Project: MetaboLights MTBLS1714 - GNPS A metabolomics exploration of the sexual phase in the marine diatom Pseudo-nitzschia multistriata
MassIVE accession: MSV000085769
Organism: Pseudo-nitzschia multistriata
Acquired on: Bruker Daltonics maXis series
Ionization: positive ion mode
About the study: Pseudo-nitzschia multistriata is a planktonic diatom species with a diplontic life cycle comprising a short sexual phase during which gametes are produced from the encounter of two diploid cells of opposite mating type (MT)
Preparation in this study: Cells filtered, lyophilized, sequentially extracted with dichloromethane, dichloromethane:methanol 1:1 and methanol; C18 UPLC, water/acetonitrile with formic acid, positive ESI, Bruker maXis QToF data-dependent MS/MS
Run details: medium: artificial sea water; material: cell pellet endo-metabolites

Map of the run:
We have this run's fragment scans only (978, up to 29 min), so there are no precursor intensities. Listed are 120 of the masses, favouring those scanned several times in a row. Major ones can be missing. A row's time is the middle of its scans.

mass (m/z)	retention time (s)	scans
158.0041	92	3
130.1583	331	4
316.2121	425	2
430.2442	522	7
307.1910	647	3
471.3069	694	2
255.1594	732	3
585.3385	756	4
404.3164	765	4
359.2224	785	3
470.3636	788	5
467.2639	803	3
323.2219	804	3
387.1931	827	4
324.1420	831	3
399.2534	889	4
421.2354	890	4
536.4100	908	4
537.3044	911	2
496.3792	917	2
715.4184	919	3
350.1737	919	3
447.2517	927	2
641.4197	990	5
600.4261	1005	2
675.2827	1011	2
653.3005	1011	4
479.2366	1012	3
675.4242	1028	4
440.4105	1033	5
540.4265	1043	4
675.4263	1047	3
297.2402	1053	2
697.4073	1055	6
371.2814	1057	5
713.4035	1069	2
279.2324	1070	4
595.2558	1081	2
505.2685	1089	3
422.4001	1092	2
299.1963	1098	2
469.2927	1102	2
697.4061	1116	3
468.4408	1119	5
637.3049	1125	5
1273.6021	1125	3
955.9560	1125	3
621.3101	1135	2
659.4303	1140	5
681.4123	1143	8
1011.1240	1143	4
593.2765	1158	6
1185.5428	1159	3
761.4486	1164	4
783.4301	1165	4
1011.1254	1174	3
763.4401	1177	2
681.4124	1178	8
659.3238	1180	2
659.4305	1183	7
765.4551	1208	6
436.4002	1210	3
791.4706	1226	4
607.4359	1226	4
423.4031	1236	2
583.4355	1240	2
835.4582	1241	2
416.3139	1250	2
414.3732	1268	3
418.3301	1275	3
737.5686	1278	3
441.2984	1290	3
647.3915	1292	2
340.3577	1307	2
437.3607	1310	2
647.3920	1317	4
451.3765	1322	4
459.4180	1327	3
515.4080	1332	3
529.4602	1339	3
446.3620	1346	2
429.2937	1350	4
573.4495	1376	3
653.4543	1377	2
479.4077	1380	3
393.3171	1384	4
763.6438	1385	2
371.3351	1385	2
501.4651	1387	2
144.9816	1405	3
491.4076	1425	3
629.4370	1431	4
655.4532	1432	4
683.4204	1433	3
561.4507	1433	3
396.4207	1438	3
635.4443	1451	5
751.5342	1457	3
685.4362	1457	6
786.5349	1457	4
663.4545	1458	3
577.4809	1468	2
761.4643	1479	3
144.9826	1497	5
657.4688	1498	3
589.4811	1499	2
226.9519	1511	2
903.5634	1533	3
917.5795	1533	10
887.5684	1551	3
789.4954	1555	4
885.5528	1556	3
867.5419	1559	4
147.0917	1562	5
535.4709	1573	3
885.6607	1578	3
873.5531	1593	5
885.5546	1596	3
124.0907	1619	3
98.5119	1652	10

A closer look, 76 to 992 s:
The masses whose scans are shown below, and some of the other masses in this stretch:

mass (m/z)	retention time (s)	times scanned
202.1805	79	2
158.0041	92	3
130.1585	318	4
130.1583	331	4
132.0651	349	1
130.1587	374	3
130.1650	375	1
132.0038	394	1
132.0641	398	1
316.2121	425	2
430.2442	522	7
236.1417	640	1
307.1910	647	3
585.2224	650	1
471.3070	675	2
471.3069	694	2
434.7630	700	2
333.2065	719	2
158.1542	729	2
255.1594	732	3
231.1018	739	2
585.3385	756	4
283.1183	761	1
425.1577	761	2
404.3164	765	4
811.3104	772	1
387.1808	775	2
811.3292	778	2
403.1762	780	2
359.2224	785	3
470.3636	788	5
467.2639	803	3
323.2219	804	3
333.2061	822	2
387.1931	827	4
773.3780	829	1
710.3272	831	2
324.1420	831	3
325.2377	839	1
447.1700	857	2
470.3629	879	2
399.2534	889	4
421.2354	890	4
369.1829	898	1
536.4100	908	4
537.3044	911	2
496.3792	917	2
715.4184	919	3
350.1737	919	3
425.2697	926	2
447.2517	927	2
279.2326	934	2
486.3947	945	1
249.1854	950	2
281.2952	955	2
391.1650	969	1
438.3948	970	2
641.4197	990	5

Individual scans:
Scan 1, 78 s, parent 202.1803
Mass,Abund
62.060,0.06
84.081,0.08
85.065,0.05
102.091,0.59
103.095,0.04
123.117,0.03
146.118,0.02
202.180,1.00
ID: Neutral formula C11H23NO2 ([M+H]+); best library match 4-Hydroxy-1-(2-hydroxyethyl)-2,2,6,6-tetramethylpiperidine, SMILES CC1(C)CC(O)CC(C)(C)N1CCO.
Peak formulas, by exact mass: 202.180 C11H24NO2+ precursor; 146.118 C7H16NO2+; 123.117 C9H15+; 102.091 C5H12NO+; 85.065 C5H9O+; 84.081 C5H10N+ tetrahydropyridinium (piperidine type); 62.060 C2H8NO+

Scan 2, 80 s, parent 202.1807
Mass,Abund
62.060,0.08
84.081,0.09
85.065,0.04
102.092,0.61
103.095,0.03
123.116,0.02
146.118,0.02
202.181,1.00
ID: Neutral formula C11H23NO2 ([M+H]+); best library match 4-Hydroxy-1-(2-hydroxyethyl)-2,2,6,6-tetramethylpiperidine, SMILES CC1(C)CC(O)CC(C)(C)N1CCO.
Peak formulas, by exact mass: 202.181 C11H24NO2+ precursor; 146.118 C7H16NO2+; 123.116 C9H15+; 102.092 C5H12NO+; 85.065 C5H9O+; 84.081 C5H10N+ tetrahydropyridinium (piperidine type); 62.060 C2H8NO+

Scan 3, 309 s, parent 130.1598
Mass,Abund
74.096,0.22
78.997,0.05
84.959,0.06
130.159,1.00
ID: Composition C8H20N+; not identified further. Confidence 0.95.
Peak formulas, by exact mass: 130.159 C8H20N+ precursor; 74.096 C4H12N+

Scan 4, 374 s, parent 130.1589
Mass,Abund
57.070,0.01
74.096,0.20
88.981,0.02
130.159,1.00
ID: Composition C8H20N+; not identified further. Confidence 0.92.
Peak formulas, by exact mass: 130.159 C8H20N+ precursor; 74.096 C4H12N+; 57.070 C4H9+

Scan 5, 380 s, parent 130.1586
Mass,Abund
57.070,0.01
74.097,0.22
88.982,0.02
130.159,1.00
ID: Composition C8H20N+; not identified further. Confidence 0.92.
Peak formulas, by exact mass: 130.159 C8H20N+ precursor; 74.097 C4H12N+; 57.070 C4H9+

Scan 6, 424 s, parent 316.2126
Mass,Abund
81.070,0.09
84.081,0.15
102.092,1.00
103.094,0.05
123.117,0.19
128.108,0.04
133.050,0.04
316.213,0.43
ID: C16H30NO5+; most likely C16H29NO5 as [M+H]+. No structure assigned. Confidence 0.91.
Chance of each structure for C16H29NO5 [M+H]+: COC(=O)CCC(=O)OCCN1C(C)(C)CC(O)CC1(C)C 6%; CC1(C)CC(OC(=O)CCCC(=O)O)CC(C)(C)N1CCO (in silico) 3%; COC(=O)CCC(=O)OC1CC(C)(C)N(CCO)C(C)(C)C1 (in silico) 3%; other 88%
Peak formulas, by exact mass: 316.213 C16H30NO5+ precursor; 123.117 C9H15+; 102.092 C5H12NO+; 84.081 C5H10N+; 81.070 C6H9+

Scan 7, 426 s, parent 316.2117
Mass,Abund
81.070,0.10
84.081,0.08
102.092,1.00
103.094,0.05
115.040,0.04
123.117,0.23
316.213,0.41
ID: C16H30NO5+; most likely C16H29NO5 as [M+H]+. No structure assigned. Confidence 0.91.
Chance of each structure for C16H29NO5 [M+H]+: COC(=O)CCC(=O)OCCN1C(C)(C)CC(O)CC1(C)C 6%; CC1(C)CC(OC(=O)CCCC(=O)O)CC(C)(C)N1CCO (in silico) 3%; COC(=O)CCC(=O)OC1CC(C)(C)N(CCO)C(C)(C)C1 (in silico) 3%; other 88%
Peak formulas, by exact mass: 316.213 C16H30NO5+ precursor; 123.117 C9H15+; 115.040 C5H7O3+; 102.092 C5H12NO+; 84.081 C5H10N+; 81.070 C6H9+

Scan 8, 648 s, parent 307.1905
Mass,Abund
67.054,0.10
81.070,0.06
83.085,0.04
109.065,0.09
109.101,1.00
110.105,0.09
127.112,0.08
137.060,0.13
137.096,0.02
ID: Composition C18H27O4+; not identified further. Confidence 0.99.
Peak formulas, by exact mass: 137.060 C8H9O2+; 127.112 C8H15O+; 109.101 C8H13+; 109.065 C7H9O+; 81.070 C6H9+; 67.054 C5H7+

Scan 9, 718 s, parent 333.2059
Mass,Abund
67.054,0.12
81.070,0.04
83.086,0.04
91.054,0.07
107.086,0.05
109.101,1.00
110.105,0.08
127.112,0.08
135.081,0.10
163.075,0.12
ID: Composition C20H29O4+; not identified further. Confidence 1.00.
Peak formulas, by exact mass: 163.075 C10H11O2+; 135.081 C9H11O+; 127.112 C8H15O+; 109.101 C8H13+; 107.086 C8H11+; 91.054 C7H7+; 81.070 C6H9+; 67.054 C5H7+

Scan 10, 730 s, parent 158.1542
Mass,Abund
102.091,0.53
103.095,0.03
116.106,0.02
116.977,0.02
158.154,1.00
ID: C9H20NO+; most likely C9H19NO as [M+H]+. No structure assigned. Confidence 0.99.
Chance of each structure for C9H19NO [M+H]+: N-(2-methylpropyl)pentanamide, CCCCC(=O)NCC(C)C 6%; N,N-dibutylformamide, CCCCN(C=O)CCCC 3%; 3-methyl-N-(2-methylpropyl)butanamide, CC(C)CNC(=O)CC(C)C 3%; other 88%
Peak formulas, by exact mass: 158.154 C9H20NO+ precursor; 102.091 C5H12NO+

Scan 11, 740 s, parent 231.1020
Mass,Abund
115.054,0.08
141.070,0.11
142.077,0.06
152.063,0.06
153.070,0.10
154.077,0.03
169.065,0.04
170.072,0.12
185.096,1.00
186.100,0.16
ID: C14H15O3+; most likely C14H14O3 as [M+H]+. No structure assigned. Confidence 1.00. Likely class: Naphthalenes.
Peak formulas, by exact mass: 185.096 C13H13O+; 170.072 C12H10O+•; 153.070 C12H9+; 141.070 C11H9+; 115.054 C9H7+

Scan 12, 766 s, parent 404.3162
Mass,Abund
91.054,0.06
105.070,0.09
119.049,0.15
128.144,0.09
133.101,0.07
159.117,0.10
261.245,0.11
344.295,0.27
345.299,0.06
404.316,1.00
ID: C25H42NO3+; most likely C25H41NO3 as [M+H]+. No structure assigned. Confidence 0.86.
Peak formulas, by exact mass: 404.316 C25H42NO3+ precursor; 344.295 C23H38NO+; 261.245 C18H31N+•; 159.117 C12H15+; 133.101 C10H13+; 128.144 C8H18N+; 119.049 C8H7O+; 105.070 C8H9+; 91.054 C7H7+

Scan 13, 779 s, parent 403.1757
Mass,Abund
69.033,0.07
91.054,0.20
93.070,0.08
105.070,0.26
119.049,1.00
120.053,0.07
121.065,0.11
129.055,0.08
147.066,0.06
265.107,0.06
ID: C22H27O7+; most likely C22H26O7 as [M+H]+. No structure assigned. Confidence 0.95. Likely class: Benzene and substituted derivatives.
Chance of each structure for C22H26O7 [M+H]+: Cc1ccc(C2OC3COC(c4ccc(CO)cc4)OC3C(C(O)CO)O2)cc1 (in silico) 6%; Cc1ccc(C2OCC3OC(c4ccc(CO)cc4)OC(C(O)CO)C3O2)cc1 (in silico) 4%; Cc1ccc(C(=O)OCC(O)C(O)C(O)C2COC(c3ccc(C)cc3)O2)cc1 (in silico) 4%; other 86%
Peak formulas, by exact mass: 265.107 C14H17O5+; 147.066 C6H11O4+; 129.055 C6H9O3+; 121.065 C8H9O+; 119.049 C8H7O+; 105.070 C8H9+; 93.070 C7H9+; 91.054 C7H7+; 69.033 C4H5O+

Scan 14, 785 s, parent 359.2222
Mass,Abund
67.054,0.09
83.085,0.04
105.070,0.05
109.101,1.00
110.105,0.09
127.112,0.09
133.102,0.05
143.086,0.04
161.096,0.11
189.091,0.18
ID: Composition C22H31O4+; not identified further. Confidence 1.00.
Peak formulas, by exact mass: 189.091 C12H13O2+; 161.096 C11H13O+; 143.086 C11H11+; 133.102 C10H13+; 127.112 C8H15O+; 109.101 C8H13+; 105.070 C8H9+; 67.054 C5H7+

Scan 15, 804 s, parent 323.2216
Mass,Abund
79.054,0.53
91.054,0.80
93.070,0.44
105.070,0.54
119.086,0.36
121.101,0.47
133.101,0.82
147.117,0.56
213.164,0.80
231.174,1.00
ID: Composition C19H31O4+; not identified further. Confidence 1.00.
Peak formulas, by exact mass: 231.174 C16H23O+; 213.164 C16H21+; 147.117 C11H15+; 133.101 C10H13+; 121.101 C9H13+; 119.086 C9H11+; 105.070 C8H9+; 93.070 C7H9+; 91.054 C7H7+; 79.054 C6H7+

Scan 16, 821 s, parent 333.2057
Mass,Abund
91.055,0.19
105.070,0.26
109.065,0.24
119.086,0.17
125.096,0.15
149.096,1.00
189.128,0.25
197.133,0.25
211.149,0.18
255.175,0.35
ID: Composition C20H29O4+; not identified further. Confidence 1.00.
Peak formulas, by exact mass: 255.175 C18H23O+; 211.149 C16H19+; 197.133 C15H17+; 189.128 C13H17O+; 149.096 C10H13O+; 125.096 C8H13O+; 119.086 C9H11+; 109.065 C7H9O+; 105.070 C8H9+; 91.055 C7H7+

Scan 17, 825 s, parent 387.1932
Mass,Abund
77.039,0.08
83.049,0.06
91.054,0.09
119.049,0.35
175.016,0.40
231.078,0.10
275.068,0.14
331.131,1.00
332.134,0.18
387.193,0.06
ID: Best ion formula, uncertain: C21H27N2O5+. This scan alone may not settle the call. Confidence 0.70.
Peak formulas, by exact mass: 387.193 C21H27N2O5+ precursor; 331.131 C17H19N2O5+; 119.049 C8H7O+; 91.054 C7H7+; 83.049 C5H7O+; 77.039 C6H5+

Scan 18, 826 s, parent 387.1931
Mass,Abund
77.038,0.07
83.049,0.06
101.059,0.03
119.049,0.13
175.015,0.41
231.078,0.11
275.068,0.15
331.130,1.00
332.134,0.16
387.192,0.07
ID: Best ion formula, uncertain: C21H27N2O5+. This scan alone may not settle the call. Confidence 0.69.
Peak formulas, by exact mass: 387.192 C21H27N2O5+ precursor; 331.130 C17H19N2O5+; 275.068 C13H11N2O5+; 119.049 C8H7O+; 83.049 C5H7O+; 77.038 C6H5+

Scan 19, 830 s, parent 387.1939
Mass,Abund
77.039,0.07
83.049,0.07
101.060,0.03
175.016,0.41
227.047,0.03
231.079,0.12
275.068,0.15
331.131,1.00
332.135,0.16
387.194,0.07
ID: Best ion formula, uncertain: C19H32O6P+. Confidence 0.66.
Chance of each structure for C19H31O6P [M+H]+: CC(C)(C)c1ccc(OP2(=O)OCC(CO)(CO)CO2)c(C(C)(C)C)c1 (in silico) 18%; other 82%
Peak formulas, by exact mass: 387.194 C19H32O6P+ precursor; 331.131 C15H24O6P+; 275.068 C11H16O6P+; 231.079 C10H16O4P+; 175.016 C6H8O4P+; 83.049 C5H7O+; 77.039 C6H5+

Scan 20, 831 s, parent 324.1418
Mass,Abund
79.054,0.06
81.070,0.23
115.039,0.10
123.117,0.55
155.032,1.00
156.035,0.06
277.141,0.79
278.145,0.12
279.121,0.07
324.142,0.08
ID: C14H23NNaO6+; most likely C14H23NO6 as [M+Na]+. No structure assigned. Confidence 0.97. Likely class: Fatty Acyls.
Peak formulas, by exact mass: 324.142 C14H23NNaO6+ precursor; 279.121 C13H20NaO5+; 155.032 C5H8NaO4+; 123.117 C9H15+; 115.039 C5H7O3+; 81.070 C6H9+; 79.054 C6H7+

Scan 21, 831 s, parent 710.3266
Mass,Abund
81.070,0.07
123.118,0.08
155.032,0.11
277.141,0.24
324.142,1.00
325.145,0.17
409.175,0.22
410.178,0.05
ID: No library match. Formula: undetermined. Low-mass fragments fit 123.118 C9H15+, 81.070 C6H9+.

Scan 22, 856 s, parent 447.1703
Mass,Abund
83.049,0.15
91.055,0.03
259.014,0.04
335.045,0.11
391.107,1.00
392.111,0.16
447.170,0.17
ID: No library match. Ranked ion formulas (unconfirmed): C29H23N2O3+, score 0.38; C21H27N4O5S+, score 0.35. Neutral losses: C4H8 to 391.107.

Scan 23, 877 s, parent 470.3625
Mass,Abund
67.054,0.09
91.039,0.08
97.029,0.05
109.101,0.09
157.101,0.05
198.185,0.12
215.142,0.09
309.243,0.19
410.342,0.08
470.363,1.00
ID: Best ion formula, uncertain: C30H48NO3+. Confidence 0.85.
Peak formulas, by exact mass: 470.363 C30H48NO3+ precursor; 410.342 C28H44NO+; 309.243 C19H33O3+; 198.185 C12H24NO+; 157.101 C12H13+; 109.101 C8H13+; 97.029 C5H5O2+; 91.039 C3H7O3+; 67.054 C5H7+

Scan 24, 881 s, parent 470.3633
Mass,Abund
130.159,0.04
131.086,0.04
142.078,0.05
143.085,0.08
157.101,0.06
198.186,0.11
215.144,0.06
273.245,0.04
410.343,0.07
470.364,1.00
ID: Composition C30H48NO3+; not identified further. Confidence 0.97.
Peak formulas, by exact mass: 470.364 C30H48NO3+ precursor; 410.343 C28H44NO+; 273.245 C19H31N+•; 215.144 C15H19O+; 198.186 C12H24NO+; 157.101 C12H13+; 143.085 C11H11+; 142.078 C11H10+•; 131.086 C10H11+; 130.159 C8H20N+

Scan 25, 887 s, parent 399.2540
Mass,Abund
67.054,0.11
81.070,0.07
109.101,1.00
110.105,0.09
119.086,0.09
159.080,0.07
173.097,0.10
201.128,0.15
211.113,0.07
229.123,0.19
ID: Tentatively CC(C=O)=CC=CC=C(C)C=CC=C(C)C(O)=CC(=O)C1(C)CC(O)CC1(C)C or a related isomer (C25H34O4, [M+H]+). Confidence 0.50. Likely class: Prenol lipids.
Peak formulas, by exact mass: 229.123 C15H17O2+; 211.113 C15H15O+; 201.128 C14H17O+; 173.097 C12H13O+; 159.080 C11H11O+; 119.086 C9H11+; 109.101 C8H13+; 81.070 C6H9+; 67.054 C5H7+

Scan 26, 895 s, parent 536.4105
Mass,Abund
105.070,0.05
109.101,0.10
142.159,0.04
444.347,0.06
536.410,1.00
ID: Best ion formula, uncertain: C35H54NO3+. Confidence 0.69.
Chance of each structure for C35H53NO3 [M+H]+: CC12CCC3C(C(CCCCCCCC(=O)NCCc4ccccc4)CC4CC(=O)CCC43C)C1CCC2O 12%; other 88%
Peak formulas, by exact mass: 536.410 C35H54NO3+ precursor; 444.347 C28H46NO3+; 142.159 C9H20N+; 109.101 C8H13+; 105.070 C8H9+

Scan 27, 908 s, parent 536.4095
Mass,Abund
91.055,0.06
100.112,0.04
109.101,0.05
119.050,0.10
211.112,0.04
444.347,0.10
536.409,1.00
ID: Best ion formula, uncertain: C35H54NO3+. Confidence 0.59.
Peak formulas, by exact mass: 536.409 C35H54NO3+ precursor; 444.347 C28H46NO3+; 211.112 C15H15O+; 119.050 C8H7O+; 109.101 C8H13+; 100.112 C6H14N+; 91.055 C7H7+

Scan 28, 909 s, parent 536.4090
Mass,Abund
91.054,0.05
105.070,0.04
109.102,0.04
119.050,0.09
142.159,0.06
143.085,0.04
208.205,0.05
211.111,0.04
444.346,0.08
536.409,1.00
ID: Best ion formula, uncertain: C35H54NO3+. Confidence 0.77.
Peak formulas, by exact mass: 536.409 C35H54NO3+ precursor; 444.346 C28H46NO3+; 211.111 C15H15O+; 208.205 C14H26N+; 143.085 C11H11+; 142.159 C9H20N+; 119.050 C8H7O+; 109.102 C8H13+; 105.070 C8H9+; 91.054 C7H7+

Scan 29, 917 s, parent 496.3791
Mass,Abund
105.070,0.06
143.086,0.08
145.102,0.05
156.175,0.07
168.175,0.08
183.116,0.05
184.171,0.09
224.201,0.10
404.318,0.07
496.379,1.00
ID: Best ion formula, uncertain: C32H50NO3+. Confidence 0.82.
Peak formulas, by exact mass: 496.379 C32H50NO3+ precursor; 404.318 C25H42NO3+; 224.201 C14H26NO+; 184.171 C11H22NO+; 183.116 C14H15+; 168.175 C11H22N+; 156.175 C10H22N+; 145.102 C11H13+; 143.086 C11H11+; 105.070 C8H9+

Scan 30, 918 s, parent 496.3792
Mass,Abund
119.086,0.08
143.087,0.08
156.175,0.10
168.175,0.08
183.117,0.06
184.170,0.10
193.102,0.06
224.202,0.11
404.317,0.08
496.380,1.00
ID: Best ion formula, uncertain: C32H50NO3+. Confidence 0.82.
Peak formulas, by exact mass: 496.380 C32H50NO3+ precursor; 404.317 C25H42NO3+; 224.202 C14H26NO+; 193.102 C15H13+; 184.170 C11H22NO+; 183.117 C14H15+; 168.175 C11H22N+; 156.175 C10H22N+; 143.087 C11H11+; 119.086 C9H11+

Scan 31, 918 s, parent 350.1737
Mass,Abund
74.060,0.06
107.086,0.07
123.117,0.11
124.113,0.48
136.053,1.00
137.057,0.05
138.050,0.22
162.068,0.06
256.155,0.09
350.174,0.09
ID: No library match. Formula: undetermined. Low-mass fragments fit 124.113 C8H14N+, 123.117 C9H15+, 107.086 C8H11+, 74.060 C3H8NO+.

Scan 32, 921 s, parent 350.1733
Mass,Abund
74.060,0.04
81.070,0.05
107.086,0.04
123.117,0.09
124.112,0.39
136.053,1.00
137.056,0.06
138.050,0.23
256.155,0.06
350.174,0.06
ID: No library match. Ranked ion formulas (unconfirmed): C15H29NO6P+, score 0.15. Low-mass fragments fit 124.112 C8H14N+, 123.117 C9H15+.

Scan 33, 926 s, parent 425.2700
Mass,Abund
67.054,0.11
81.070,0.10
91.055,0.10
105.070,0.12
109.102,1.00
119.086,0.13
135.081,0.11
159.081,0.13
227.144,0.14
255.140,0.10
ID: Tentatively Apo-10a(2)-fucoxanthinal, CC(C=CC=O)=CC=CC=C(C)C=CC=C(C)C(=O)CC12OC1(C)CC(O)CC2(C)C or a related isomer (C27H36O4, [M+H]+). Confidence 0.51. Likely class: Prenol lipids.
Chance of each structure for C27H36O4 [M+H]+: Apo-10a(2)-fucoxanthinal, CC(C=CC=O)=CC=CC=C(C)C=CC=C(C)C(=O)CC12OC1(C)CC(O)CC2(C)C 40%; CC(C=CC=O)=CC=CC=C(C)C=CC=C(C)C(=O)CC(=O)C1(C)CC(O)CC1(C)C (in silico) 5%; other 55%
Peak formulas, by exact mass: 255.140 C17H19O2+; 227.144 C16H19O+; 159.081 C11H11O+; 135.081 C9H11O+; 119.086 C9H11+; 109.102 C8H13+; 105.070 C8H9+; 91.055 C7H7+; 81.070 C6H9+; 67.054 C5H7+

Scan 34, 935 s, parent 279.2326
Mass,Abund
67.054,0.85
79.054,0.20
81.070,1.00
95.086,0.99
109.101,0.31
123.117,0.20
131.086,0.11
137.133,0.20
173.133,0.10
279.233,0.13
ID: Composition C18H31O2+; not identified further. Confidence 1.00. Likely class: Fatty Acyls.
Peak formulas, by exact mass: 279.233 C18H31O2+ precursor; 137.133 C10H17+; 131.086 C10H11+; 123.117 C9H15+; 109.101 C8H13+; 95.086 C7H11+; 81.070 C6H9+; 79.054 C6H7+; 67.054 C5H7+

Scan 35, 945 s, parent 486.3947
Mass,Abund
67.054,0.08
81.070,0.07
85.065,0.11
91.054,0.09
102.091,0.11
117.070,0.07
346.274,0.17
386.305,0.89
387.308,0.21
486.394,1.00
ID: Best ion formula, uncertain: C31H52NO3+. Confidence 0.73.
Peak formulas, by exact mass: 486.394 C31H52NO3+ precursor; 386.305 C25H40NO2+; 346.274 C22H36NO2+; 117.070 C9H9+; 102.091 C5H12NO+; 91.054 C7H7+; 85.065 C5H9O+; 81.070 C6H9+; 67.054 C5H7+

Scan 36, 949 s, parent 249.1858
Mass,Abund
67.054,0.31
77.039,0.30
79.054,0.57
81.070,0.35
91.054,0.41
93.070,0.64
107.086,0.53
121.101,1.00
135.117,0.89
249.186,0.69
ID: Composition C16H25O2+; not identified further. Confidence 1.00.
Peak formulas, by exact mass: 249.186 C16H25O2+ precursor; 135.117 C10H15+; 121.101 C9H13+; 107.086 C8H11+; 93.070 C7H9+; 91.054 C7H7+; 81.070 C6H9+; 79.054 C6H7+; 77.039 C6H5+; 67.054 C5H7+

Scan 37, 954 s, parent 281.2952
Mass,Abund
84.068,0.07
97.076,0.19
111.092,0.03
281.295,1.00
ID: C18H37N2+; most likely C18H36N2 as [M+H]+. No structure assigned. Confidence 0.99.
Chance of each structure for C18H36N2 [M+H]+: 2-pentadecyl-4,5-dihydro-1H-imidazole, CCCCCCCCCCCCCCCC1=NCCN1 48%; other 52%
Peak formulas, by exact mass: 281.295 C18H37N2+ precursor; 111.092 C6H11N2+; 97.076 C5H9N2+

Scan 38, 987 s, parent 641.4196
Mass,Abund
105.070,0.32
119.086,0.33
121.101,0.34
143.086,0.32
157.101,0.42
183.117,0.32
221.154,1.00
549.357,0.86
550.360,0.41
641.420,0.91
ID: C42H57O5+; most likely C42H56O5 as [M+H]+. No structure assigned. This scan alone may not settle the call. Confidence 0.72.
Chance of each structure for C42H58O6 [M+H-H2O]+: Fucoxanthin, CC(=O)OC1CC(C)(C)C(=C=CC(C)=CC=CC(C)=CC=CC=C(C)C=CC=C(C)C(=O)CC23OC2(C)CC(O)CC3(C)C)C(C)(O)C1 18%; other 82%
Peak formulas, by exact mass: 641.420 C42H57O5+ precursor; 549.357 C35H49O5+; 221.154 C14H21O2+; 183.117 C14H15+; 157.101 C12H13+; 143.086 C11H11+; 121.101 C9H13+; 119.086 C9H11+; 105.070 C8H9+

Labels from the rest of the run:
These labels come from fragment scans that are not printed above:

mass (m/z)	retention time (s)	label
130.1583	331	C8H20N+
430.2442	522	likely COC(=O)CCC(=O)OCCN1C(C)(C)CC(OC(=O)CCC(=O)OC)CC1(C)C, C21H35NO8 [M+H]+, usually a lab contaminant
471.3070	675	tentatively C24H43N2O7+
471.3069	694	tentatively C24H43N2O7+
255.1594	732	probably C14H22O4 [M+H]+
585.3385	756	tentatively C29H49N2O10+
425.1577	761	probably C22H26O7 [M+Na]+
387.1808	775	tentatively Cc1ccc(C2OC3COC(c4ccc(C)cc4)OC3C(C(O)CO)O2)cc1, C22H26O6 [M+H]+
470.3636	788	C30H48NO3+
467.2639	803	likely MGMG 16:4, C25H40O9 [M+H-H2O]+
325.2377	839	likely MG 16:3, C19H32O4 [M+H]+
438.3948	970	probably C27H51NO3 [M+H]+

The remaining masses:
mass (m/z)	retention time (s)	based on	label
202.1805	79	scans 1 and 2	putatively 4-Hydroxy-1-(2-hydroxyethyl)-2,2,6,6-tetramethylpiperidine, C11H23NO2 [M+H]+, usually a lab contaminant
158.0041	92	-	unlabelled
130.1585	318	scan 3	C8H20N+
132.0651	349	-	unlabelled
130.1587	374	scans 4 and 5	C8H20N+
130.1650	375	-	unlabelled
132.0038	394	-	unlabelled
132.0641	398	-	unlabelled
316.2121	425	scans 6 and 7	probably C16H29NO5 [M+H]+
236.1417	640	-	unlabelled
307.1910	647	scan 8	C18H27O4+
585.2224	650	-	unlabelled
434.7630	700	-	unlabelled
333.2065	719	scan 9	C20H29O4+
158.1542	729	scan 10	probably C9H19NO [M+H]+
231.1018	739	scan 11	probably C14H14O3 [M+H]+
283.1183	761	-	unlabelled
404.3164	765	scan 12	probably C25H41NO3 [M+H]+
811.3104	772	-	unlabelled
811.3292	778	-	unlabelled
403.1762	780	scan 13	probably C22H26O7 [M+H]+
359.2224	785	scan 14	C22H31O4+
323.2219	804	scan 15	C19H31O4+
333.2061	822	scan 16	C20H29O4+
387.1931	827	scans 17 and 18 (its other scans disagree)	tentatively C21H27N2O5+
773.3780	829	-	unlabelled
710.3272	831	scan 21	unlabelled
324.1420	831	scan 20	probably C14H23NO6 [M+Na]+
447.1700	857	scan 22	unlabelled
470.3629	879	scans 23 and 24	tentatively C30H48NO3+
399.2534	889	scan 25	tentatively CC(C=O)=CC=CC=C(C)C=CC=C(C)C(O)=CC(=O)C1(C)CC(O)CC1(C)C or an isomer, C25H34O4 [M+H]+
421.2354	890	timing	probably [M+Na]+ of the molecule that gives 399.2534 (C25H34O4)
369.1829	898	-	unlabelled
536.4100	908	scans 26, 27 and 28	tentatively C35H54NO3+
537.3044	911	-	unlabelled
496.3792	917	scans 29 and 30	tentatively C32H50NO3+
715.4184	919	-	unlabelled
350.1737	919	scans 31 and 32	unlabelled
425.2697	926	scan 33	tentatively Apo-10a(2)-fucoxanthinal or an isomer, C27H36O4 [M+H]+
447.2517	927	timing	probably [M+Na]+ of the molecule that gives 425.2697 (tentatively Apo-10a(2)-fucoxanthinal or an isomer)
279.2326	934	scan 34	C18H31O2+
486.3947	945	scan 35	tentatively C31H52NO3+
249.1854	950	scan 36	C16H25O2+
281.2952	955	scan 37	probably C18H36N2 [M+H]+
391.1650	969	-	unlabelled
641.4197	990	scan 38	probably C42H56O5 [M+H]+

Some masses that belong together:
- At 889 s, 2 masses probably come from one molecule, tentatively CC(C=O)=CC=CC=C(C)C=CC=C(C)C(O)=CC(=O)C1(C)CC(O)CC1(C)C or an isomer (C25H34O4): 399.2534 [M+H]+ and 421.2354 [M+Na]+.
- At 926 s, 2 masses probably come from one molecule, tentatively Apo-10a(2)-fucoxanthinal or an isomer (C27H36O4): 425.2697 [M+H]+ and 447.2517 [M+Na]+.